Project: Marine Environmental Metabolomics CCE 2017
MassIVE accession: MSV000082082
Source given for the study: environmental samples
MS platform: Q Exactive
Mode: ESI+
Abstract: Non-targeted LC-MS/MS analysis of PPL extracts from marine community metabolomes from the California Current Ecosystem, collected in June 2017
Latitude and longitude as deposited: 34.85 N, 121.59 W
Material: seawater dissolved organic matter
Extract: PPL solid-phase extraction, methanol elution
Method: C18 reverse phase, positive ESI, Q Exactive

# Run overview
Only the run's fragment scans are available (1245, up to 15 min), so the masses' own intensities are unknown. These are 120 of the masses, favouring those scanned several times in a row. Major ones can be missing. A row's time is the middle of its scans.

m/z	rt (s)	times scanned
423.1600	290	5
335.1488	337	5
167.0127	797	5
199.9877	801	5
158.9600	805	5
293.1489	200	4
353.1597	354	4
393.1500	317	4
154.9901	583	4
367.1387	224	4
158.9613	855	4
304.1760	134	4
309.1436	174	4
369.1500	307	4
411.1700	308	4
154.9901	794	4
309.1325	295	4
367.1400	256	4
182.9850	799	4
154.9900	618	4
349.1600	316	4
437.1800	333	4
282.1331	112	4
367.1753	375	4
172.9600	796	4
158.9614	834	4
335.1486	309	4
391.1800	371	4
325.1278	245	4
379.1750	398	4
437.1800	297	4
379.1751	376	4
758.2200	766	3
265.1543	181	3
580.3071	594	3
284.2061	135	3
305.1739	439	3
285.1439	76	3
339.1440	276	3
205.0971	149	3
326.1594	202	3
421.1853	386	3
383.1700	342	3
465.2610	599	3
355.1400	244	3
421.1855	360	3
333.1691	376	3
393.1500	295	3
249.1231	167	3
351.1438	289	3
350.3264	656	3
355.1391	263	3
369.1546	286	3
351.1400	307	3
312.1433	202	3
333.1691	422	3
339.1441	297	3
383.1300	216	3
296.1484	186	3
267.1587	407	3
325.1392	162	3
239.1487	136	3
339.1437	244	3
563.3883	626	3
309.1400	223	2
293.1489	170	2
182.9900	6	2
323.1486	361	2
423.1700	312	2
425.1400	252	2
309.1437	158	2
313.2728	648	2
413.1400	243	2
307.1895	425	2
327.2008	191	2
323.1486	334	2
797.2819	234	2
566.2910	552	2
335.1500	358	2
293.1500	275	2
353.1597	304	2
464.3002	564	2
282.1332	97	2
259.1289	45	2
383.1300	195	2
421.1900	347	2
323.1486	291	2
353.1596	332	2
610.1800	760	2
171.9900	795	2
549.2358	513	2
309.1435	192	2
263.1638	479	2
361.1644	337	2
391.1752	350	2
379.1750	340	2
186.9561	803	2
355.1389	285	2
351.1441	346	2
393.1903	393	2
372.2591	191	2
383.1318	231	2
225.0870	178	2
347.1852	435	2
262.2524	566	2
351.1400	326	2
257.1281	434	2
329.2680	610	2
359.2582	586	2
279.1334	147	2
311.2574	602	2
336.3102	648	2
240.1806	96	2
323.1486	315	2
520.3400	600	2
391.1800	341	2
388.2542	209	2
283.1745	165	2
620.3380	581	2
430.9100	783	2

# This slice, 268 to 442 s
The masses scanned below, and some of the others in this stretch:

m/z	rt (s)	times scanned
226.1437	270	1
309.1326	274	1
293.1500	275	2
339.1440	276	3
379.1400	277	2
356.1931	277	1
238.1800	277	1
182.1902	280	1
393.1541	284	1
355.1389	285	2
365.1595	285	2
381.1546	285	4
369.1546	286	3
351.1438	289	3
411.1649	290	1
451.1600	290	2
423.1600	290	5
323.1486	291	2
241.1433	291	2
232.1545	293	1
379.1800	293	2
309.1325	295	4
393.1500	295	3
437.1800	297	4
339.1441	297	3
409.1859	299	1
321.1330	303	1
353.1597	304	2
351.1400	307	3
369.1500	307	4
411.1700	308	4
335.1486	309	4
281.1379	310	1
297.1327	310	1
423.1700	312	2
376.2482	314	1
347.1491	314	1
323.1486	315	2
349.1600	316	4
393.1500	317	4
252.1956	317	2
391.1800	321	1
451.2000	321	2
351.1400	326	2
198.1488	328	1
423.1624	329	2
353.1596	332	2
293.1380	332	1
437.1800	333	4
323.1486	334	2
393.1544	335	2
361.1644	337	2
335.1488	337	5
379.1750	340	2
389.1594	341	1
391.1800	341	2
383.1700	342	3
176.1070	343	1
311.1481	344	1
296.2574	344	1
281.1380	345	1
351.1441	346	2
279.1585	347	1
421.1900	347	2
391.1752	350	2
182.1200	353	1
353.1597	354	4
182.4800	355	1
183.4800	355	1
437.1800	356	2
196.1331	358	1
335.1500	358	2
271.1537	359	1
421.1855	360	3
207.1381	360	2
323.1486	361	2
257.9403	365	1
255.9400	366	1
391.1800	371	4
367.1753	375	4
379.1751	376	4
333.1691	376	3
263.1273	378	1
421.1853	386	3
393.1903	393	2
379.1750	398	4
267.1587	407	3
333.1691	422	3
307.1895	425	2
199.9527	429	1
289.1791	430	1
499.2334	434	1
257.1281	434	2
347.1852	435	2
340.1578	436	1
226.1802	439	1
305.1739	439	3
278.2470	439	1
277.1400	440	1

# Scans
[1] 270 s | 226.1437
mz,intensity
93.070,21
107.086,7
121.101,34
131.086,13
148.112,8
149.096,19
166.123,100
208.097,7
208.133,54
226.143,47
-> Ion formula C12H20NO3+; adduct and structure open.
Assigned peaks:
93.070 = C7H9+ (loss of C5H11NO3)
107.086 = C8H11+ (loss of C4H9NO3)
121.101 = C9H13+ (loss of C3H7NO3)
131.086 = C10H11+
148.112 = C10H14N+ (loss of C2H6O3)
149.096 = C10H13O+ (loss of C2H7NO2)
166.123 = C10H16NO+ (loss of C2H4O2)
208.133 = C12H18NO2+ (loss of H2O)
226.143 = precursor

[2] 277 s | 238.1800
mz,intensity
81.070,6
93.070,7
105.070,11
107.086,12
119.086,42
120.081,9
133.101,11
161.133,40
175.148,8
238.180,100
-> Ion formula C14H24NO2+; adduct and structure open.
Assigned peaks:
81.070 = C6H9+ (loss of C8H15NO2)
93.070 = C7H9+ (loss of C7H15NO2)
105.070 = C8H9+ (loss of C6H15NO2)
107.086 = C8H11+ (loss of C6H13NO2)
119.086 = C9H11+ (loss of C5H13NO2)
120.081 = C8H10N+ (loss of C6H14O2)
133.101 = C10H13+ (loss of C4H11NO2)
161.133 = C12H17+ (loss of C2H7NO2)
175.148 = C13H19+ (loss of CH5NO2)
238.180 = precursor

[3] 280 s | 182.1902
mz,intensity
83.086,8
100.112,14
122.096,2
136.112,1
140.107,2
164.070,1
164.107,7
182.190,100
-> Ion formula C12H24N+; adduct and structure open.
Assigned peaks:
83.086 = C6H11+ (loss of C6H13N)
100.112 = C6H14N+ (loss of C6H10)
182.190 = precursor

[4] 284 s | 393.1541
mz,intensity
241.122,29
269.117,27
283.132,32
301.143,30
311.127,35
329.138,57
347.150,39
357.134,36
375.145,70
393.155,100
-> Ion formula C20H25O8+; adduct and structure open.
Assigned peaks:
241.122 = C16H17O2+ (loss of C4H8O6)
269.117 = C17H17O3+ (loss of C3H8O5)
283.132 = C18H19O3+ (loss of C2H6O5)
301.143 = C18H21O4+ (loss of C2H4O4)
311.127 = C19H19O4+
329.138 = C19H21O5+ (loss of CH2O2 + H2O)
347.150 = C19H23O6+ (loss of CH2O2)
357.134 = C20H21O6+ (loss of 2 H2O)
375.145 = C20H23O7+ (loss of H2O)
393.155 = precursor

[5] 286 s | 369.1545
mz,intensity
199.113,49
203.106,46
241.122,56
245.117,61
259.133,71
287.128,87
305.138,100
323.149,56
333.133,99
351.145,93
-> C18H25O8+; most likely C18H24O8 as [M+H]+. No structure assigned.
Assigned peaks:
199.113 = C14H15O+ (loss of C4H10O7)
203.106 = C13H15O2+ (loss of C5H10O6)
241.122 = C16H17O2+
245.117 = C15H17O3+ (loss of C3H8O5)
259.133 = C16H19O3+ (loss of C2H6O5)
287.128 = C17H19O4+
305.138 = C17H21O5+ (loss of CH2O2 + H2O)
323.149 = C17H23O6+ (loss of CH2O2)
333.133 = C18H21O6+ (loss of 2 H2O)
351.145 = C18H23O7+ (loss of H2O)

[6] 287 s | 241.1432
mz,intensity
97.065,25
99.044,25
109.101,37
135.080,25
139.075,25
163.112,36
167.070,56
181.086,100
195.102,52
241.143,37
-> C13H21O4+; most likely C13H20O4 as [M+H]+. No structure assigned.
Assigned peaks:
97.065 = C6H9O+ (loss of C7H12O3)
99.044 = C5H7O2+ (loss of C8H14O2)
109.101 = C8H13+ (loss of C5H8O4)
135.080 = C9H11O+ (loss of C4H10O3)
139.075 = C8H11O2+ (loss of C5H10O2)
163.112 = C11H15O+ (loss of C2H6O3)
167.070 = C9H11O3+ (loss of C4H10O)
181.086 = C10H13O3+ (loss of C3H8O)
195.102 = C11H15O3+ (loss of C2H6O)
241.143 = precursor

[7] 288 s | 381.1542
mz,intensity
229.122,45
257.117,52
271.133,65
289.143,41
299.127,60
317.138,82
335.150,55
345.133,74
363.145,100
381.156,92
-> C19H25O8+; most likely C19H24O8 as [M+H]+. No structure assigned.
Assigned peaks:
229.122 = C15H17O2+ (loss of C4H8O6)
257.117 = C16H17O3+ (loss of C3H8O5)
271.133 = C17H19O3+ (loss of C2H6O5)
289.143 = C17H21O4+ (loss of C2H4O4)
299.127 = C18H19O4+
317.138 = C18H21O5+ (loss of CH2O2 + H2O)
335.150 = C18H23O6+ (loss of CH2O2)
345.133 = C19H21O6+ (loss of 2 H2O)
363.145 = C19H23O7+ (loss of H2O)
381.156 = precursor

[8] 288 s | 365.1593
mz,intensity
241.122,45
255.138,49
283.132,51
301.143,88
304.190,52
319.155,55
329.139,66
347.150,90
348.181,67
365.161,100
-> C19H25O7+; most likely C19H24O7 as [M+H]+. No structure assigned.
Assigned peaks:
241.122 = C16H17O2+ (loss of C3H8O5)
255.138 = C17H19O2+ (loss of C2H6O5)
283.132 = C18H19O3+
301.143 = C18H21O4+ (loss of CH2O2 + H2O)
319.155 = C18H23O5+ (loss of CH2O2)
329.139 = C19H21O5+ (loss of 2 H2O)
347.150 = C19H23O6+ (loss of H2O)
365.161 = precursor

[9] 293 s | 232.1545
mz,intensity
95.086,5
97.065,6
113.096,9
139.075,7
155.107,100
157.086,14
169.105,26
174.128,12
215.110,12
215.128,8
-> C11H22NO4+; most likely C11H18O4 as [M+NH4]+. No structure assigned.
Assigned peaks:
95.086 = C7H11+ (loss of C4H11NO4)
97.065 = C6H9O+ (loss of C5H13NO3)
113.096 = C7H13O+ (loss of C4H9NO3)
139.075 = C8H11O2+
155.107 = C9H15O2+ (loss of C2H7NO2)
157.086 = C8H13O3+ (loss of C3H9NO)
215.128 = C11H19O4+ (loss of NH3)

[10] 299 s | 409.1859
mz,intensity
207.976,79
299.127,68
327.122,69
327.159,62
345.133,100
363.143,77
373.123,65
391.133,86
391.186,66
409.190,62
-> C21H29O8+; most likely C21H28O8 as [M+H]+. No structure assigned.
Assigned peaks:
299.127 = C18H19O4+
327.122 = C19H19O5+
327.159 = C20H23O4+
345.133 = C19H21O6+
363.143 = C19H23O7+ (loss of C2H6O)
409.190 = precursor

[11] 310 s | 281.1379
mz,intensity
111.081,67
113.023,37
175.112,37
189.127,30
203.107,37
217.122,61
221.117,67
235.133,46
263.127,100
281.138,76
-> Ion formula C15H21O5+; adduct and structure open.
Assigned peaks:
111.081 = C7H11O+ (loss of C8H10O4)
113.023 = C5H5O3+ (loss of C10H16O2)
175.112 = C12H15O+ (loss of C3H6O4)
189.127 = C13H17O+ (loss of C2H4O4)
203.107 = C13H15O2+ (loss of C2H6O3)
217.122 = C14H17O2+ (loss of CH2O2 + H2O)
221.117 = C13H17O3+ (loss of C2H4O2)
235.133 = C14H19O3+ (loss of CH2O2)
263.127 = C15H19O4+ (loss of H2O)
281.138 = precursor

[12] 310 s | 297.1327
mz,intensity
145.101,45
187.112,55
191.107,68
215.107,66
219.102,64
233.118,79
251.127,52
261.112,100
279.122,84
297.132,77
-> C15H21O6+; most likely C15H20O6 as [M+H]+. No structure assigned.
Assigned peaks:
187.112 = C13H15O+ (loss of C2H6O5)
191.107 = C12H15O2+ (loss of C3H6O4)
215.107 = C14H15O2+
219.102 = C13H15O3+ (loss of C2H6O3)
233.118 = C14H17O3+ (loss of CH2O2 + H2O)
261.112 = C15H17O4+ (loss of 2 H2O)
279.122 = C15H19O5+ (loss of H2O)
297.132 = precursor

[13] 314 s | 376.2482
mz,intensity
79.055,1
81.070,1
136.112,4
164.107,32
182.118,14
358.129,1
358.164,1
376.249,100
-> Ion formula C22H34NO4+; adduct and structure open.
Assigned peaks:
136.112 = C9H14N+
164.107 = C10H14NO+
182.118 = C10H16NO2+ (loss of C12H18O2)
376.249 = precursor

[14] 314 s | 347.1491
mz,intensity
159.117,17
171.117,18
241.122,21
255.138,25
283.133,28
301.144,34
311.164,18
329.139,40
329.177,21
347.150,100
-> Ion formula C19H23O6+; adduct and structure open.
Assigned peaks:
159.117 = C12H15+ (loss of C7H8O6)
171.117 = C13H15+ (loss of C6H8O6)
241.122 = C16H17O2+ (loss of C3H6O4)
255.138 = C17H19O2+ (loss of C2H4O4)
283.133 = C18H19O3+ (loss of CH2O2 + H2O)
301.144 = C18H21O4+ (loss of CH2O2)
329.139 = C19H21O5+ (loss of H2O)
347.150 = precursor

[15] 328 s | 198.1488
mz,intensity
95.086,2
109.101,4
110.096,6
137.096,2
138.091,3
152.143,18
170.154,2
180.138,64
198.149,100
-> Ion formula C11H20NO2+; adduct and structure open.
Assigned peaks:
109.101 = C8H13+ (loss of C3H7NO2)
110.096 = C7H12N+ (loss of C4H8O2)
138.091 = C8H12NO+ (loss of C3H8O)
152.143 = C10H18N+ (loss of CH2O2)
180.138 = C11H18NO+ (loss of H2O)
198.149 = precursor

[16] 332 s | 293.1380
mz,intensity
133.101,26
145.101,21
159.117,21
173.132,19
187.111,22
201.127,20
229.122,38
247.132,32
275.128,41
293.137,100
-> Ion formula C16H21O5+; adduct and structure open.
Assigned peaks:
133.101 = C10H13+ (loss of C6H8O5)
159.117 = C12H15+ (loss of C4H6O5)
173.132 = C13H17+ (loss of C3H4O5)
187.111 = C13H15O+ (loss of C3H6O4)
201.127 = C14H17O+ (loss of C2H4O4)
229.122 = C15H17O2+ (loss of CH2O2 + H2O)
247.132 = C15H19O3+ (loss of CH2O2)
275.128 = C16H19O4+ (loss of H2O)
293.137 = precursor

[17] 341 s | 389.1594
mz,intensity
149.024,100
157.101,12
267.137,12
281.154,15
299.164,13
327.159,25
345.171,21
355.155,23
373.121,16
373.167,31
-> Ion formula C21H25O7+; adduct and structure open. This ion alone may not settle the call.
Assigned peaks:
149.024 = C8H5O3+
157.101 = C12H13+
267.137 = C18H19O2+ (loss of C3H6O5)
281.154 = C19H21O2+ (loss of C2H4O5)
299.164 = C19H23O3+ (loss of C2H2O4)
327.159 = C20H23O4+ (loss of CH2O3)
345.171 = C20H25O5+ (loss of CO2)

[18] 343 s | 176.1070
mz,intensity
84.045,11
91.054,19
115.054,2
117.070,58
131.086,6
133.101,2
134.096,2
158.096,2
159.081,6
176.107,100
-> C11H14NO+; most likely C11H13NO as [M+H]+. No structure assigned.
Assigned peaks:
84.045 = C4H6NO+ (loss of C7H8)
91.054 = C7H7+ (loss of C4H7NO)
117.070 = C9H9+ (loss of C2H5NO)
131.086 = C10H11+ (loss of CH3NO)
134.096 = C9H12N+ (loss of C2H2O)
159.081 = C11H11O+ (loss of NH3)
176.107 = precursor
Chance of each structure:
O=C1CCC(Cc2ccccc2)N1 as [M+H]+ (0.16)
4-amino-5-phenylpentanoic acid, NC(CCC(=O)O)Cc1ccccc1 as [M+H-H2O]+ (0.03)
other (0.81)

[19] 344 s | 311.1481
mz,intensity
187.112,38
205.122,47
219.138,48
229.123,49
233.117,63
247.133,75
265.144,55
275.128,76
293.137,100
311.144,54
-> Mass differences fit H2O to 293.137, 2 H2O to 275.128, CH2O2 to 265.144, CH2O2 + H2O to 247.133. No confident formula. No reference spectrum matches.

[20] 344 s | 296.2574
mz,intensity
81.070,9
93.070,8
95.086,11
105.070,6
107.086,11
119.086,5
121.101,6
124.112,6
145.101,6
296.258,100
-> Precursor ion composition C18H34NO2+; no structure assigned.
Assigned peaks:
81.070 = C6H9+
93.070 = C7H9+
95.086 = C7H11+
105.070 = C8H9+
107.086 = C8H11+ (loss of C10H23NO2)
119.086 = C9H11+
121.101 = C9H13+ (loss of C9H21NO2)
124.112 = C8H14N+ (loss of C10H20O2)
296.258 = precursor

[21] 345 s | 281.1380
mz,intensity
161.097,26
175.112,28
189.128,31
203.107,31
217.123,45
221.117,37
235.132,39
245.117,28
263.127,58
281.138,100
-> C15H21O5+; most likely C15H20O5 as [M+H]+. No structure assigned.
Assigned peaks:
161.097 = C11H13O+ (loss of C4H8O4)
175.112 = C12H15O+ (loss of C3H6O4)
189.128 = C13H17O+ (loss of C2H4O4)
203.107 = C13H15O2+ (loss of C2H6O3)
217.123 = C14H17O2+ (loss of CH2O2 + H2O)
221.117 = C13H17O3+ (loss of C2H4O2)
235.132 = C14H19O3+ (loss of CH2O2)
245.117 = C15H17O3+ (loss of 2 H2O)
263.127 = C15H19O4+ (loss of H2O)
281.138 = precursor

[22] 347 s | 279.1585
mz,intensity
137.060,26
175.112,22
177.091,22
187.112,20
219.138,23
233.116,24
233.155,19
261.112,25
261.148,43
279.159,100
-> Ion formula C16H23O4+; adduct and structure open.
Assigned peaks:
137.060 = C8H9O2+ (loss of C8H14O2)
175.112 = C12H15O+ (loss of C4H8O3)
177.091 = C11H13O2+ (loss of C5H10O2)
187.112 = C13H15O+ (loss of C3H8O3)
219.138 = C14H19O2+ (loss of C2H4O2)
233.116 = C14H17O3+ (loss of C2H6O)
233.155 = C15H21O2+ (loss of CH2O2)
261.148 = C16H21O3+ (loss of H2O)
279.159 = precursor

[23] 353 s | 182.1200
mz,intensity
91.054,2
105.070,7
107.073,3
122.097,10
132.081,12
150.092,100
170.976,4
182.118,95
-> C10H16NO2+; most likely C10H15NO2 as [M+H]+. No structure assigned.
Assigned peaks:
105.070 = C8H9+ (loss of C2H7NO2)
122.097 = C8H12N+ (loss of C2H4O2)
132.081 = C9H10N+
150.092 = C9H12NO+ (loss of CH4O)
182.118 = precursor

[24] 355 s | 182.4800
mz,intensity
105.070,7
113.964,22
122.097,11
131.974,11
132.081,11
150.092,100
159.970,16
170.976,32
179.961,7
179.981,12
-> No confident formula. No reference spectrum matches.

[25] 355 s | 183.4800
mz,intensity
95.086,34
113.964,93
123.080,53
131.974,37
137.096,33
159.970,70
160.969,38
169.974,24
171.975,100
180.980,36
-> No confident formula. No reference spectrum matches.

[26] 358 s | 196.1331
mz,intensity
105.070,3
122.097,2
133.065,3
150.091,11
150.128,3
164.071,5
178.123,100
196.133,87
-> Ion formula C11H18NO2+; adduct and structure open.
Assigned peaks:
150.091 = C9H12NO+ (loss of C2H6O)
178.123 = C11H16NO+ (loss of H2O)
196.133 = precursor

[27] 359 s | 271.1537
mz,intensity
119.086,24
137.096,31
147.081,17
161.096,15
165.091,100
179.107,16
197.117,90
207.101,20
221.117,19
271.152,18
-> C14H23O5+; most likely C14H22O5 as [M+H]+. No structure assigned.
Assigned peaks:
119.086 = C9H11+ (loss of C5H12O5)
137.096 = C9H13O+ (loss of C5H10O4)
147.081 = C10H11O+
161.096 = C11H13O+
165.091 = C10H13O2+ (loss of C4H10O3)
179.107 = C11H15O2+ (loss of C3H8O3)
197.117 = C11H17O3+ (loss of C3H6O2)
207.101 = C12H15O3+
221.117 = C13H17O3+
271.152 = precursor

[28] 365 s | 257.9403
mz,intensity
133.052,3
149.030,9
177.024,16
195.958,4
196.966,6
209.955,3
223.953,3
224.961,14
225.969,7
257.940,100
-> Reads as inorganic or metal-containing ion.

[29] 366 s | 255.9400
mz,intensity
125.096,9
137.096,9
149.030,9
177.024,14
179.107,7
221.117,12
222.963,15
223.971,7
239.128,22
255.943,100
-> No confident formula. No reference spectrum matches.

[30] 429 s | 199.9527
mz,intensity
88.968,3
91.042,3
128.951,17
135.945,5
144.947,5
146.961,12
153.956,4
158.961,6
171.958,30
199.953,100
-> Reads as inorganic or metal-containing ion.

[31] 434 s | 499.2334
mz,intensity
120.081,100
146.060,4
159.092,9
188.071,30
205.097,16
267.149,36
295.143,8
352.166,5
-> Likely NC(Cc1ccccc1)C(=O)NC(Cc1ccccc1)C(=O)NC(Cc1c[nH]c2ccccc12)C(=O)O or a close isomer (C29H30N4O4, [M+H]+).
Assigned peaks:
120.081 = C8H10N+
146.060 = C9H8NO+
159.092 = C10H11N2+
188.071 = C11H10NO2+
205.097 = C11H13N2O2+
267.149 = C17H19N2O+
295.143 = C18H19N2O2+
352.166 = C20H22N3O3+ (loss of C9H9NO)

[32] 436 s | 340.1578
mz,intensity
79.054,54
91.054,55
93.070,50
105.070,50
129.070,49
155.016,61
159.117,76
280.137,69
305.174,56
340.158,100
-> Mass differences fit C2H4O2 to 280.137. Ranked ion formulas (unconfirmed): C17H26NO4S+, score 0.76. Top candidate: [M+H]+ of C17H25NO4S. Under C17H26NO4S+: peaks explained: 280.137 C15H22NO2S+, 159.117 C12H15+, 155.016 C7H7O2S+, 129.070 C10H9+, 105.070 C8H9+, 93.070 C7H9+, 91.054 C7H7+, 79.054 C6H7+. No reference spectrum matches.

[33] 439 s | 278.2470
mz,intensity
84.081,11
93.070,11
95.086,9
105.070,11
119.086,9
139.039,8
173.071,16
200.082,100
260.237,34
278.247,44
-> C18H32NO+; most likely C18H31NO as [M+H]+. No structure assigned.

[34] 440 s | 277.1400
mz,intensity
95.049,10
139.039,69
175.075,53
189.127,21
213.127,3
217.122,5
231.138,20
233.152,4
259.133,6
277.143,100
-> Fragments with one fitting formula: 139.039 C7H7O3+, 95.049 C6H7O+. No confident formula. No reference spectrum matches.

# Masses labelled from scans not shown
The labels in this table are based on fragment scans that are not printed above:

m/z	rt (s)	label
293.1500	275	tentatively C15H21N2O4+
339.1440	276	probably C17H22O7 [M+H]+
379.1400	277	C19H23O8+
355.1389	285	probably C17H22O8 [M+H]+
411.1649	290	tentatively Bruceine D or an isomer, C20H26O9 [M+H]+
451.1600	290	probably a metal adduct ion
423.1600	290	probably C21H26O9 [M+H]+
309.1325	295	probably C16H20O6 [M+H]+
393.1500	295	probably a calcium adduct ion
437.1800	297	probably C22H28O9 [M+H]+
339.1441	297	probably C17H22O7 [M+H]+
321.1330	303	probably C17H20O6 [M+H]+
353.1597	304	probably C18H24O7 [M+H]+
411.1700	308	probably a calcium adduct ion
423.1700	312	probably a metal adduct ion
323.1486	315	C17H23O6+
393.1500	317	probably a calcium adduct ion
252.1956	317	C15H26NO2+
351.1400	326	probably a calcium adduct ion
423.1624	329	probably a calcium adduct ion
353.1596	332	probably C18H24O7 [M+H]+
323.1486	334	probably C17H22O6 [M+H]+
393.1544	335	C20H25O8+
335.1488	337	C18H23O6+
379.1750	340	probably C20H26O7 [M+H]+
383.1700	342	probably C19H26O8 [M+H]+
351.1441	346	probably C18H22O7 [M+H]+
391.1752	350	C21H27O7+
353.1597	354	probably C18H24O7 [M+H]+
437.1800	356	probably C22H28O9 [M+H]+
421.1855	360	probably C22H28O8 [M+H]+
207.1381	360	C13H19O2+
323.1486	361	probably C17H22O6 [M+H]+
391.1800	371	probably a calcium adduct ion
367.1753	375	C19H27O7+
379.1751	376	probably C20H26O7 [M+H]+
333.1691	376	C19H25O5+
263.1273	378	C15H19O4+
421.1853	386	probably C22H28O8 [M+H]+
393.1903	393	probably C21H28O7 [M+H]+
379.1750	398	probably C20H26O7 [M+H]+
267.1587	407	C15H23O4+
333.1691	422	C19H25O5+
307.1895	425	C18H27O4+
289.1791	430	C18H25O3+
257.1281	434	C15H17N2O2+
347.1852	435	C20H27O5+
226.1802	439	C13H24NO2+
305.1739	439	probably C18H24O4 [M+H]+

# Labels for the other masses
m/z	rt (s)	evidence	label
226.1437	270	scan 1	C12H20NO3+
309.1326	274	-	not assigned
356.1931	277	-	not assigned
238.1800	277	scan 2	C14H24NO2+
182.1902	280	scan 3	C12H24N+
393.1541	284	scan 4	C20H25O8+
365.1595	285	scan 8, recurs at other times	probably C19H24O7 [M+H]+ (perhaps background, or a peak's tail)
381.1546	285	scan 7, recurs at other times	probably C19H24O8 [M+H]+ (perhaps background, or a peak's tail)
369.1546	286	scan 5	probably C18H24O8 [M+H]+
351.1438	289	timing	probably [M+H-H2O]+ of the molecule that gives 369.1546 (C18H24O8)
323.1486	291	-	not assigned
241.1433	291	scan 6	probably C13H20O4 [M+H]+
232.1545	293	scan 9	probably C11H18O4 [M+NH4]+
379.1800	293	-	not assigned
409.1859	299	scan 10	probably C21H28O8 [M+H]+
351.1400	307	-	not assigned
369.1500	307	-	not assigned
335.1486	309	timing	probably [M+H-H2O]+ of the molecule that gives 353.1597 (C18H24O7)
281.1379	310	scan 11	C15H21O5+
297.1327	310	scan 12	probably C15H20O6 [M+H]+
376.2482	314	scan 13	C22H34NO4+
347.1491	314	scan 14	C19H23O6+
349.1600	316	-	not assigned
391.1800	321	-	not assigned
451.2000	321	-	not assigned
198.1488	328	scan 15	C11H20NO2+
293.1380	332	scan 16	C16H21O5+
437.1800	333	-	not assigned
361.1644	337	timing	probably [M+H-H2O]+ of the molecule that gives 379.1750 (C20H26O7)
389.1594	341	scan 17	probably C21H25O7+
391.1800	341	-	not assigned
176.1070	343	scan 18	probably C11H13NO [M+H]+
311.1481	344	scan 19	not assigned
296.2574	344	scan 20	C18H34NO2+
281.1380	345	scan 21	probably C15H20O5 [M+H]+
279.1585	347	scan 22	C16H23O4+
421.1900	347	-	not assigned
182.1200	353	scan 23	probably C10H15NO2 [M+H]+
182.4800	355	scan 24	not assigned
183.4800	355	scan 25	not assigned
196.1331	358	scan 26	C11H18NO2+
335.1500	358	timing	probably [M+H-H2O]+ of the molecule that gives 353.1597 (C18H24O7)
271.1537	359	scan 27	probably C14H22O5 [M+H]+
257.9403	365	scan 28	probably an inorganic or metal-containing ion
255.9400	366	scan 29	not assigned
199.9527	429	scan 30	probably an inorganic or metal-containing ion
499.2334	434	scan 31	likely NC(Cc1ccccc1)C(=O)NC(Cc1ccccc1)C(=O)NC(Cc1c[nH]c2ccccc12)C(=O)O or an isomer, C29H30N4O4 [M+H]+
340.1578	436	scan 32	not assigned
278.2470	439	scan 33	probably C18H31NO [M+H]+
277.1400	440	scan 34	not assigned

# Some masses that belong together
- At 286 s, 2 masses probably come from one molecule, C18H24O8: 369.1546 [M+H]+ and 351.1438 [M+H-H2O]+.
- At 304 s, 2 masses probably come from one molecule, C18H24O7: 353.1597 [M+H]+ and 335.1486 [M+H-H2O]+.
- At 340 s, 2 masses probably come from one molecule, C20H26O7: 379.1750 [M+H]+ and 361.1644 [M+H-H2O]+.
- At 354 s, 2 masses probably come from one molecule, C18H24O7: 353.1597 [M+H]+ and 335.1500 [M+H-H2O]+.